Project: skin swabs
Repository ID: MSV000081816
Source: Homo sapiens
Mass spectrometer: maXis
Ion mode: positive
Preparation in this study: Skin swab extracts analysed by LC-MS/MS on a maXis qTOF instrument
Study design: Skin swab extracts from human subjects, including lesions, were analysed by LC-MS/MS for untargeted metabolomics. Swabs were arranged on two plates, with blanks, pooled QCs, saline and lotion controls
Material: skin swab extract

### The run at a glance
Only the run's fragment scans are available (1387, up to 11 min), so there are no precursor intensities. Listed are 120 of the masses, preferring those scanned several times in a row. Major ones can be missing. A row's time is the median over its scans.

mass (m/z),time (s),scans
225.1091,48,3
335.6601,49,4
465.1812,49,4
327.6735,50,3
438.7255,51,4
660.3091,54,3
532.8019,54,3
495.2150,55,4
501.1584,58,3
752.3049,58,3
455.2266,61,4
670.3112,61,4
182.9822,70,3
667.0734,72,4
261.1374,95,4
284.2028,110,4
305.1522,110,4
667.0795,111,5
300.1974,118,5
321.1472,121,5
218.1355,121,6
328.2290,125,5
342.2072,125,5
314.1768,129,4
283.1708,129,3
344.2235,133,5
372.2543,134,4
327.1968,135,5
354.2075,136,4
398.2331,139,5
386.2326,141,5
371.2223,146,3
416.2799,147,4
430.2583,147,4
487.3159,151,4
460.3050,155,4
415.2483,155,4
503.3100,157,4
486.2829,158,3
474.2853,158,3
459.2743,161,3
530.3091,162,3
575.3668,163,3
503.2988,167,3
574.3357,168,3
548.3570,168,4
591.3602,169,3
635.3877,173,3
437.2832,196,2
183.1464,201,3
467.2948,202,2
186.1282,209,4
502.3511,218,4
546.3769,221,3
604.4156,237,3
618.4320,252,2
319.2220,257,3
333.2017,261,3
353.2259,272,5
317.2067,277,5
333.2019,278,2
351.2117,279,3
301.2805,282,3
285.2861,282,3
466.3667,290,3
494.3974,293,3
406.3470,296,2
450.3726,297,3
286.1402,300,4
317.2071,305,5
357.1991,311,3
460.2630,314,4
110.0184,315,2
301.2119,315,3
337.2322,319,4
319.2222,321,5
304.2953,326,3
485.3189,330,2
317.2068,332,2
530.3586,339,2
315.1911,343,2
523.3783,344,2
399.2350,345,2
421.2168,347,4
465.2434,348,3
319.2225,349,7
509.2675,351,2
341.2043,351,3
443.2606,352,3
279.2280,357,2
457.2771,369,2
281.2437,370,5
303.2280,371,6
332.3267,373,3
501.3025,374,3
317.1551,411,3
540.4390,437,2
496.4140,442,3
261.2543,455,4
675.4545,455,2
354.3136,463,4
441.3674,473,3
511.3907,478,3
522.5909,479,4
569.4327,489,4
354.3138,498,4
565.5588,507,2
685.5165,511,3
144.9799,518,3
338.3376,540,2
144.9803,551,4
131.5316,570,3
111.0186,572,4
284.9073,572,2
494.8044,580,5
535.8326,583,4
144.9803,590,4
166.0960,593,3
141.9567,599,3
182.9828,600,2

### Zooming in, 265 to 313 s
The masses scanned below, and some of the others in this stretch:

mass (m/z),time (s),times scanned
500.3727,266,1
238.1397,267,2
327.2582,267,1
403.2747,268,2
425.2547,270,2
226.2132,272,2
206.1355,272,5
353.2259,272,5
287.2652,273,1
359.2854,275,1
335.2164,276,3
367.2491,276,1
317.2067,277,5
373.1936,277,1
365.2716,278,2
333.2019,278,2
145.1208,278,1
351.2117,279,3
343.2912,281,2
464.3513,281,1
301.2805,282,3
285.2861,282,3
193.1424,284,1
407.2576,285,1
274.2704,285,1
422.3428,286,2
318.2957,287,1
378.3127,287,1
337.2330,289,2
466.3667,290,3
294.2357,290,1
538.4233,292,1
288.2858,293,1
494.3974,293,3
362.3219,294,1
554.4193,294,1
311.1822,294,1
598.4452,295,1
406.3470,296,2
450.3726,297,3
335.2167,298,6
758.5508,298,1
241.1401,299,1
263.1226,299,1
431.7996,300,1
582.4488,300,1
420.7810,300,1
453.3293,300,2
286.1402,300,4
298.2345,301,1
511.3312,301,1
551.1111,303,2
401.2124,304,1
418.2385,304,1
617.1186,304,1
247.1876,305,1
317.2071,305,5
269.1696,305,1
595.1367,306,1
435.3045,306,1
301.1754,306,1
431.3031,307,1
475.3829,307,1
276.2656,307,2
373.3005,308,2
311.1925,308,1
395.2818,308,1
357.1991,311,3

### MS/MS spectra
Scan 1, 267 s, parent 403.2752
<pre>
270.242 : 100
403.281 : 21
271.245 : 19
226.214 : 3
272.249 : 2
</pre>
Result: Best ion formula, uncertain: C20H39N2O6+.
Structure candidates for C20H38N2O6 [M+H]+, most likely first:
- CCCCCCCCCCCC(=O)N(CCO)CCN(CC(=O)O)CC(=O)O: 43%
- something else: 57%
Peak assignments:
- 403.281 precursor
- 270.242 C16H32NO2+

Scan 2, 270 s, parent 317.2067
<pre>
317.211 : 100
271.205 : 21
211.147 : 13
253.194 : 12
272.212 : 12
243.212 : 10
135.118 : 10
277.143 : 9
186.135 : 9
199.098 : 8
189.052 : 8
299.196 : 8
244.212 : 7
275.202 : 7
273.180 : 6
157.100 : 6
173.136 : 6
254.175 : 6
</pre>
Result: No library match. Ranked ion formulas (unconfirmed): C18H30NaO3+, score 0.15. Losses from the precursor: H2O to 299.196. Fragments with one fitting formula: 135.118 C10H15+.

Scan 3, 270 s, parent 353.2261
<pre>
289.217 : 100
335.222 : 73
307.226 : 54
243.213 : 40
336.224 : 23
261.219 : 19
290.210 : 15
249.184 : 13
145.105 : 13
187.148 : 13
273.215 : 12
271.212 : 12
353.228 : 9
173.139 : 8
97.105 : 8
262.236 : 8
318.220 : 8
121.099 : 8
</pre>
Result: Best ion formula, uncertain: C20H31O5+. What was isolated is the M+2 isotope of that ion.

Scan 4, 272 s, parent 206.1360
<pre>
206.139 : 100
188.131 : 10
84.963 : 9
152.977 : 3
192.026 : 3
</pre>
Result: Ion formula C9H20NO4+; adduct and structure open. This scan alone may not settle the call.

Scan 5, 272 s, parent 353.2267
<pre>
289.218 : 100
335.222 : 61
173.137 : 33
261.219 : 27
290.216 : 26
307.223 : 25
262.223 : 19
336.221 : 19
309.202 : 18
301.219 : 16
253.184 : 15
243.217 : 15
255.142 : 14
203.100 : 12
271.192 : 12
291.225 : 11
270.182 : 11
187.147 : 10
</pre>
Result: Best ion formula, uncertain: C20H31O5+. What was isolated is the M+2 isotope of that ion.

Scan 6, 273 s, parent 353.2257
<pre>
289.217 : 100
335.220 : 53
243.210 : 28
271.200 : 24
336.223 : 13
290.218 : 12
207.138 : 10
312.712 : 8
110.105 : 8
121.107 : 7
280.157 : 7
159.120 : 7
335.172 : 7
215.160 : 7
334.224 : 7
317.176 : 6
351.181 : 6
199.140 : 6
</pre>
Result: Best ion formula, uncertain: C20H31O5+. What was isolated is the M+2 isotope of that ion.

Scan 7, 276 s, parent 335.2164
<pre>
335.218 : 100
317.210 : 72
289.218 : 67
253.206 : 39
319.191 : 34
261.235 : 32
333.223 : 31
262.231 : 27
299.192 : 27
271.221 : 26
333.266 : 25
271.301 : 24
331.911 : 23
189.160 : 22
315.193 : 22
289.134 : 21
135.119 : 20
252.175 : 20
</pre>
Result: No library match. No confident formula. Losses from the precursor: C6H10O4 to 189.160.

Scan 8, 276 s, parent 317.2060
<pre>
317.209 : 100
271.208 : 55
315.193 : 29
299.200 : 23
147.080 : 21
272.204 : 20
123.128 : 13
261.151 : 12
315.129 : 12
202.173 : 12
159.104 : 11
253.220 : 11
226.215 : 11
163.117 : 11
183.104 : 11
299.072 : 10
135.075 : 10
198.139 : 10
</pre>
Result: Best ion formula, uncertain: C15H29N2O5+. This spectrum alone may not be enough to confirm it.

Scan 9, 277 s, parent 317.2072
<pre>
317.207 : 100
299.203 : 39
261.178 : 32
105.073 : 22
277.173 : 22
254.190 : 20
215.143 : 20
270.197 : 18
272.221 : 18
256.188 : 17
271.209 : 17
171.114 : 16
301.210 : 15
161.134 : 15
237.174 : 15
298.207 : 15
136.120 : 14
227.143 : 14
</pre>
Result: Ion formula C20H29O3+; adduct and structure open. This scan alone may not settle the call.

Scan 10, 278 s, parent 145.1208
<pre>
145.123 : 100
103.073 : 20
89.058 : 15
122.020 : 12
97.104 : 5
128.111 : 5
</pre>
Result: Likely formula C8H16O2 ([M+H]+, ion C8H17O2+). This scan alone may not settle the call.
Structure candidates for C8H16O2 [M+H]+, most likely first:
- octanoate, CCCCCCCC(=O)O: 21%
- 6-Methylheptanoic acid, CC(C)CCCCC(=O)O: 5%
- Methyl heptanoate, CCCCCCC(=O)OC: 4%
- something else: 70%
Peak assignments:
- 145.123 precursor
- 103.073 C5H11O2+ (C3H6 lost)

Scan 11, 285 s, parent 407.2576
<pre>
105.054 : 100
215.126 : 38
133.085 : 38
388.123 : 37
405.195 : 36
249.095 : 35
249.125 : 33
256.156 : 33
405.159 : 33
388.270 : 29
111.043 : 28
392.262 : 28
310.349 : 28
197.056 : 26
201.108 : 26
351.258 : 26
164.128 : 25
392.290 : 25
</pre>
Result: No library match. No confident formula. Fragments with one fitting formula: 164.128 C7H18NO3+, 105.054 C4H9O3+.

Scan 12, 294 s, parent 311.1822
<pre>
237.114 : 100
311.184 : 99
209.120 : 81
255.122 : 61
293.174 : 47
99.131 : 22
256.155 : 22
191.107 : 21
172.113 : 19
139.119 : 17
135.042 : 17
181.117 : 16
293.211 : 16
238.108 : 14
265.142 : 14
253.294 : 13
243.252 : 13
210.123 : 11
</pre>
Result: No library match. No confident formula. Losses from the precursor: H2O to 293.174, C2H6O to 265.142.

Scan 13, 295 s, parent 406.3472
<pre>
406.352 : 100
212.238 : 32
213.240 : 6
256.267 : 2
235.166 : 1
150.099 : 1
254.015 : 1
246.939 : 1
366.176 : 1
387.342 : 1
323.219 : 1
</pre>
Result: Likely formula C22H47NO5 ([M+H]+, ion C22H48NO5+). This scan alone may not settle the call.
Structure candidates for C22H47NO5 [M+H]+, most likely first:
- CCCCCCCCCCCCNCCOCCOCCOCCOCCO (in silico): 17%
- something else: 83%
Peak assignments:
- 406.352 precursor
- 212.238 C14H30N+

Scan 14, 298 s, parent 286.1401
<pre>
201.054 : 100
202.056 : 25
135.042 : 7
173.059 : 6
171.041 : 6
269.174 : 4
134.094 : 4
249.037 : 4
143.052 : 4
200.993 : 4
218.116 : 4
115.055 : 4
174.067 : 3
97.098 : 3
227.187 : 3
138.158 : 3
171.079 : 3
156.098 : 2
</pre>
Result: Ion formula C17H20NO3+; adduct and structure open. This scan alone may not settle the call.
Peak assignments:
- 201.054 C12H9O3+ (C5H11N lost)
- 173.059 C11H9O2+

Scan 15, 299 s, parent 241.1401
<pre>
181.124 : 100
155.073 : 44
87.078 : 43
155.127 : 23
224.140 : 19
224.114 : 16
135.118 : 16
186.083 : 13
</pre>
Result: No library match. No confident formula. Losses from the precursor: NH3 to 224.114. Fragments with one fitting formula: 135.118 C10H15+.

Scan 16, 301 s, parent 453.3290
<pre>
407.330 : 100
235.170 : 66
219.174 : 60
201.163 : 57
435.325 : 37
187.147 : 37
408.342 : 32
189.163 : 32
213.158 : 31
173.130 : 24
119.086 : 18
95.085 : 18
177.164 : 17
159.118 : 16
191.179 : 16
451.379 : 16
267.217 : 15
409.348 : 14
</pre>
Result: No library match. Ranked ion formulas (unconfirmed): C25H45N2O5+, score 0.10.

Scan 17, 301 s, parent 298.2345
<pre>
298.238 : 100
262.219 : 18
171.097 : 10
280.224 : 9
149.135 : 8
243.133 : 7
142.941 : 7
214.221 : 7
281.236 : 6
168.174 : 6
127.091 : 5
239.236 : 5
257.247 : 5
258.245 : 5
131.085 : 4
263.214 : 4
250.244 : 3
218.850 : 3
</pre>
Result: Best ion formula, uncertain: C17H32NO3+. This scan alone may not settle the call.

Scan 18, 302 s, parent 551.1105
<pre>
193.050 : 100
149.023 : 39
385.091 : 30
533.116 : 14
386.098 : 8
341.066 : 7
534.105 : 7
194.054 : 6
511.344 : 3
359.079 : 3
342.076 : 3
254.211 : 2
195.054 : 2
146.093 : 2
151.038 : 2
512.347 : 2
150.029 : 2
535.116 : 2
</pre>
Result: Likely formula C28H22O12 ([M+H]+, ion C28H23O12+).
Structure candidates for C28H22O12 [M+H]+, most likely first:
- O=C(O)c1ccc(C(=O)OCCOC(=O)c2ccc(C(=O)OCCOC(=O)c3ccc(C(=O)O)cc3)cc2)cc1: 43%
- something else: 57%
Peak assignments:
- 385.091 C20H17O8+
- 341.066 C18H13O7+
- 193.050 C10H9O4+
- 149.023 C8H5O3+

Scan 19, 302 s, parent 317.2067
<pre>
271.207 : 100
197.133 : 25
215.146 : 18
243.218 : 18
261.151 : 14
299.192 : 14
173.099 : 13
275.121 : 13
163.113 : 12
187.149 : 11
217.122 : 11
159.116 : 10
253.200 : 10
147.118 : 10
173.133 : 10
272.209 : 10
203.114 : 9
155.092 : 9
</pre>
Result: Likely formula C20H28O3 ([M+H]+, ion C20H29O3+). This scan alone may not settle the call.
Peak assignments:
- 271.207 C19H27O+ (CH2O2 lost)
- 261.151 C16H21O3+ (C4H8 lost)
- 217.122 C14H17O2+
- 197.133 C15H17+
- 187.149 C14H19+
- 173.133 C13H17+
- 163.113 C11H15O+
- 159.116 C12H15+
- 147.118 C11H15+

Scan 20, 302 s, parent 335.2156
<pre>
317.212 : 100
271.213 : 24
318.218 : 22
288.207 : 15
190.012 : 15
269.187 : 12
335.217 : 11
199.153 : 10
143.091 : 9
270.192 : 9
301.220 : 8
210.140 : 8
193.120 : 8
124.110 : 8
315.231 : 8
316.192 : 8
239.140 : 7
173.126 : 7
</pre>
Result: Best ion formula, uncertain: C20H29O4+. What was isolated is the M+2 isotope of that ion.

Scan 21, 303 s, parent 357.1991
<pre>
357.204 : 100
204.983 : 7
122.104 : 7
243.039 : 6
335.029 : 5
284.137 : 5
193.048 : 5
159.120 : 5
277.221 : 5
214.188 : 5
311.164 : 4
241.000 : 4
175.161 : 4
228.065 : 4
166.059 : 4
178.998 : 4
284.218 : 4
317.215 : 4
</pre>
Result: Best ion formula, uncertain: C20H30NaO4+. This scan alone may not settle the call.

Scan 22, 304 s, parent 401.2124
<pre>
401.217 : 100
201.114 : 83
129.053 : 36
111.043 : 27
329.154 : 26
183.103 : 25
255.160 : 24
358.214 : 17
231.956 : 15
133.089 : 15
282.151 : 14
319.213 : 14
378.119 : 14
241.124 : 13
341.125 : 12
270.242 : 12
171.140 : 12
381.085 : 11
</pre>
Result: Likely (AA-BD)2 cylic, O=C1CCCCC(=O)OCCCCOC(=O)CCCCC(=O)OCCCCO1 (C20H32O8, [M+H]+). Class: Carboxylic acids and derivatives. This scan alone may not settle the call.
Structure candidates for C20H32O8 [M+H]+, most likely first:
- (AA-BD)2 cylic, O=C1CCCCC(=O)OCCCCOC(=O)CCCCC(=O)OCCCCO1: 71%
- something else: 29%
Peak assignments:
- 401.217 precursor
- 319.213 C16H31O6+ (C4H2O2 lost)
- 255.160 C14H23O4+
- 201.114 C10H17O4+
- 183.103 C10H15O3+
- 129.053 C6H9O3+
- 111.043 C6H7O2+

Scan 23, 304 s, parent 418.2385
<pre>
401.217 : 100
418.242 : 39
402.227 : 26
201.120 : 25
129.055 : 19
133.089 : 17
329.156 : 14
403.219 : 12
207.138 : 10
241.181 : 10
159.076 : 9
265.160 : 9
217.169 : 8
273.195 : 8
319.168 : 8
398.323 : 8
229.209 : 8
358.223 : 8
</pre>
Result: Comes out with scan 22, and the two masses fit one molecule, C20H32O8, as [M+H]+ there and [M+NH4]+ here. Tentatively (AA-BD)2 cylic, O=C1CCCCC(=O)OCCCCOC(=O)CCCCC(=O)OCCCCO1 or a related isomer (C20H32O8, [M+NH4]+). This scan alone may not settle the call.
Structure candidates for C20H32O8 [M+NH4]+, most likely first:
- (AA-BD)2 cylic, O=C1CCCCC(=O)OCCCCOC(=O)CCCCC(=O)OCCCCO1: 33%
- something else: 67%
Peak assignments:
- 418.242 precursor
- 401.217 C20H33O8+ (NH3 lost)
- 358.223 C18H32NO6+ (C2H4O2 lost)
- 329.156 C16H25O7+ (C4H11NO lost)
- 241.181 C14H25O3+
- 207.138 C13H19O2+
- 129.055 C6H9O3+

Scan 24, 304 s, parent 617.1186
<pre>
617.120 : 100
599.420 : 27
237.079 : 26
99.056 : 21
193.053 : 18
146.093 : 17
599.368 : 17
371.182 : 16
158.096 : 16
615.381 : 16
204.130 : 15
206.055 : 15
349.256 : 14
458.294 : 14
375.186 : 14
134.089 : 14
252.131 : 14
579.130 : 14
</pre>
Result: Best ion formula, uncertain: C30H26NaO13+. This ion alone may not settle the call.

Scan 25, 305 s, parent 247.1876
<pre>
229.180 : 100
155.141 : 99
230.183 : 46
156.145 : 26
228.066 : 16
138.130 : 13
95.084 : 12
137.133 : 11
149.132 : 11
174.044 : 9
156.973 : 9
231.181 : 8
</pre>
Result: Tentatively the lipid MG 10:0 (C13H26O4, [M+H]+).
Peak assignments:
- 229.180 C13H25O3+ (H2O lost)
- 155.141 C10H19O+ (C3H8O3 lost)
- 149.132 C11H17+
- 137.133 C10H17+
- 95.084 C7H11+

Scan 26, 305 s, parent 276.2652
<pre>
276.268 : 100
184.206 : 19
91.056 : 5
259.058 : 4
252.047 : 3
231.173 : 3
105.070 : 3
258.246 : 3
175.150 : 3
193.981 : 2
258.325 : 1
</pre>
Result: Best ion formula, uncertain: C19H34N+. This scan alone may not settle the call.
Peak assignments:
- 276.268 precursor
- 184.206 C12H26N+ (C7H8 lost)
- 105.070 C8H9+
- 91.056 C7H7+

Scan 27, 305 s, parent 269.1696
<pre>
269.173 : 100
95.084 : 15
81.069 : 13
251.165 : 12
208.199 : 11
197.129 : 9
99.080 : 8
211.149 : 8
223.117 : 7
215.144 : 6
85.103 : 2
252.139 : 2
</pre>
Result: Comes out with scan 25, and the two masses fit one molecule, C13H26O4, as [M+H]+ there and [M+Na]+ here. So this ion is probably C13H26NaO4+.

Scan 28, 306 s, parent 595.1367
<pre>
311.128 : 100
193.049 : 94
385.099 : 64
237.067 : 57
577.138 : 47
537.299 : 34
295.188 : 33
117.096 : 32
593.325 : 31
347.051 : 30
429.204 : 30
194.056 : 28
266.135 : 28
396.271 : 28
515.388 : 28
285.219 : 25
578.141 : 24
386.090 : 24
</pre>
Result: Best ion formula, uncertain: C30H27O13+. This scan alone may not settle the call.

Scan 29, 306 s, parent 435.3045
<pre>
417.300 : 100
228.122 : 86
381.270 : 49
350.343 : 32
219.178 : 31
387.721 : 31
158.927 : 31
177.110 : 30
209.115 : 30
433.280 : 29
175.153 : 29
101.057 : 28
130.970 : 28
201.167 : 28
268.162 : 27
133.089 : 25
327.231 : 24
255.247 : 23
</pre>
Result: Best ion formula, uncertain: C26H43O5+. This scan alone may not settle the call. Some main peaks are unassigned, so the spectrum may be mixed.

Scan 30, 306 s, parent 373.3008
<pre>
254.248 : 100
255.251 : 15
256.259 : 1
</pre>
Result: [M+H]+ of C20H40N2O4; probably CCCCCCCCCCCCCC(=O)NCCN(CCO)CC(=O)O or a near isomer. Class: Carboxylic acids and derivatives.
Peak assignments:
- 254.248 C16H32NO+

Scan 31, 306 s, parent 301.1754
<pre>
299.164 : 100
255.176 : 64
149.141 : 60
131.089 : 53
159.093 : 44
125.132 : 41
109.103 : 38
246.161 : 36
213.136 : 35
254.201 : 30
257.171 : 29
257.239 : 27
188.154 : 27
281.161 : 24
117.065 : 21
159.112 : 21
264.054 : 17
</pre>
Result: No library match. No confident formula. Fragments with one fitting formula: 149.141 C5H17N4O+, 125.132 C9H17+, 109.103 C8H13+.

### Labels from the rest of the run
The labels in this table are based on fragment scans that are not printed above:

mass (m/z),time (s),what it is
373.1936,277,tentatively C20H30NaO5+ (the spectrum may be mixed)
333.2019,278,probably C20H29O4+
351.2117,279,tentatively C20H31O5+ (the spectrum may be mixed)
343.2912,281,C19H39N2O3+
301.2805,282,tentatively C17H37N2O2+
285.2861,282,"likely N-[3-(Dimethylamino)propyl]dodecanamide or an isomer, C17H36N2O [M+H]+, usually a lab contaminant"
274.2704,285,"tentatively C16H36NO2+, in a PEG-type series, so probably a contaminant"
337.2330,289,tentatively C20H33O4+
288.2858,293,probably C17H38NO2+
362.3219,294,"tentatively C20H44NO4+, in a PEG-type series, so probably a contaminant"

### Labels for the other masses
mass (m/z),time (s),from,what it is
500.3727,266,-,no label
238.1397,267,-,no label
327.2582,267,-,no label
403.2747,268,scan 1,tentatively C20H39N2O6+
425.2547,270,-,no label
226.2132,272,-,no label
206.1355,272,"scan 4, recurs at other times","probably C9H20NO4+ (perhaps background, or a peak's tail)"
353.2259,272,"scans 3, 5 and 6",perhaps an isotope peak of C20H31O5+
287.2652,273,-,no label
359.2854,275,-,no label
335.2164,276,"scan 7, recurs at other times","no label (perhaps background, or a peak's tail)"
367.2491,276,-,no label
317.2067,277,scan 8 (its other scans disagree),tentatively C15H29N2O5+
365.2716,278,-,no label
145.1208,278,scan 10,probably C8H16O2 [M+H]+
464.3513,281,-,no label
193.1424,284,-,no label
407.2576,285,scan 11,no label
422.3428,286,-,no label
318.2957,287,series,"probably an ethoxylated polymer, in a series with steps of C2H4O"
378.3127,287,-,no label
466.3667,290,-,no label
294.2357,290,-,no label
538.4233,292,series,"probably an ethoxylated polymer, in a series with steps of C2H4O"
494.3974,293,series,"probably an ethoxylated polymer, in a series with steps of C2H4O"
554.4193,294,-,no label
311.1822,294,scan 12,no label
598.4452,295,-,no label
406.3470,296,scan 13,"probably C22H47NO5 [M+H]+, in a PEG-type series, so probably a contaminant"
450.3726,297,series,"probably an ethoxylated polymer, in a series with steps of C2H4O"
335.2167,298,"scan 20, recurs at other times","perhaps an isotope peak of C20H29O4+ (perhaps background, or a peak's tail)"
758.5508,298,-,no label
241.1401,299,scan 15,no label
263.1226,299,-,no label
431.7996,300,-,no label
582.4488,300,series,"probably an ethoxylated polymer, in a series with steps of C2H4O"
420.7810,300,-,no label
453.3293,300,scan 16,no label
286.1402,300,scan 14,probably C17H20NO3+
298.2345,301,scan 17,tentatively C17H32NO3+
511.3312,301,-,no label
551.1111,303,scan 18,probably C28H22O12 [M+H]+
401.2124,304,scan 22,"likely (AA-BD)2 cylic, C20H32O8 [M+H]+, usually a lab contaminant"
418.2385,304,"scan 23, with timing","probably [M+NH4]+ of the molecule that gives 401.2124 (likely (AA-BD)2 cylic), usually a lab contaminant"
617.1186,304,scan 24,tentatively C30H26NaO13+
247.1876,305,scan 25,"tentatively MG 10:0, C13H26O4 [M+H]+"
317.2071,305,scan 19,probably C20H28O3 [M+H]+
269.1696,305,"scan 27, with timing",probably [M+Na]+ of the molecule that gives 247.1876 (tentatively MG 10:0)
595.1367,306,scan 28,tentatively C30H27O13+
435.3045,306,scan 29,tentatively C26H43O5+ (the spectrum may be mixed)
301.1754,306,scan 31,no label
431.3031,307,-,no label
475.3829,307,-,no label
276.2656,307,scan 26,tentatively C19H34N+
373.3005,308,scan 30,"likely CCCCCCCCCCCCCC(=O)NCCN(CCO)CC(=O)O or an isomer, C20H40N2O4 [M+H]+, usually a lab contaminant"
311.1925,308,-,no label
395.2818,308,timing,"probably [M+Na]+ of the molecule that gives 373.3005 (likely CCCCCCCCCCCCCC(=O)NCCN(CCO)CC(=O)O or an isomer), usually a lab contaminant"
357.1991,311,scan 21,tentatively C20H30NaO4+

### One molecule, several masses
- At 304 s, 2 masses probably come from one molecule, likely (AA-BD)2 cylic (C20H32O8), usually a lab contaminant: 401.2124 [M+H]+ and 418.2385 [M+NH4]+.
- At 305 s, 2 masses probably come from one molecule, tentatively MG 10:0 (C13H26O4): 247.1876 [M+H]+ and 269.1696 [M+Na]+.
- At 308 s, 2 masses probably come from one molecule, likely CCCCCCCCCCCCCC(=O)NCCN(CCO)CC(=O)O or an isomer (C20H40N2O4), usually a lab contaminant: 373.3005 [M+H]+ and 395.2818 [M+Na]+.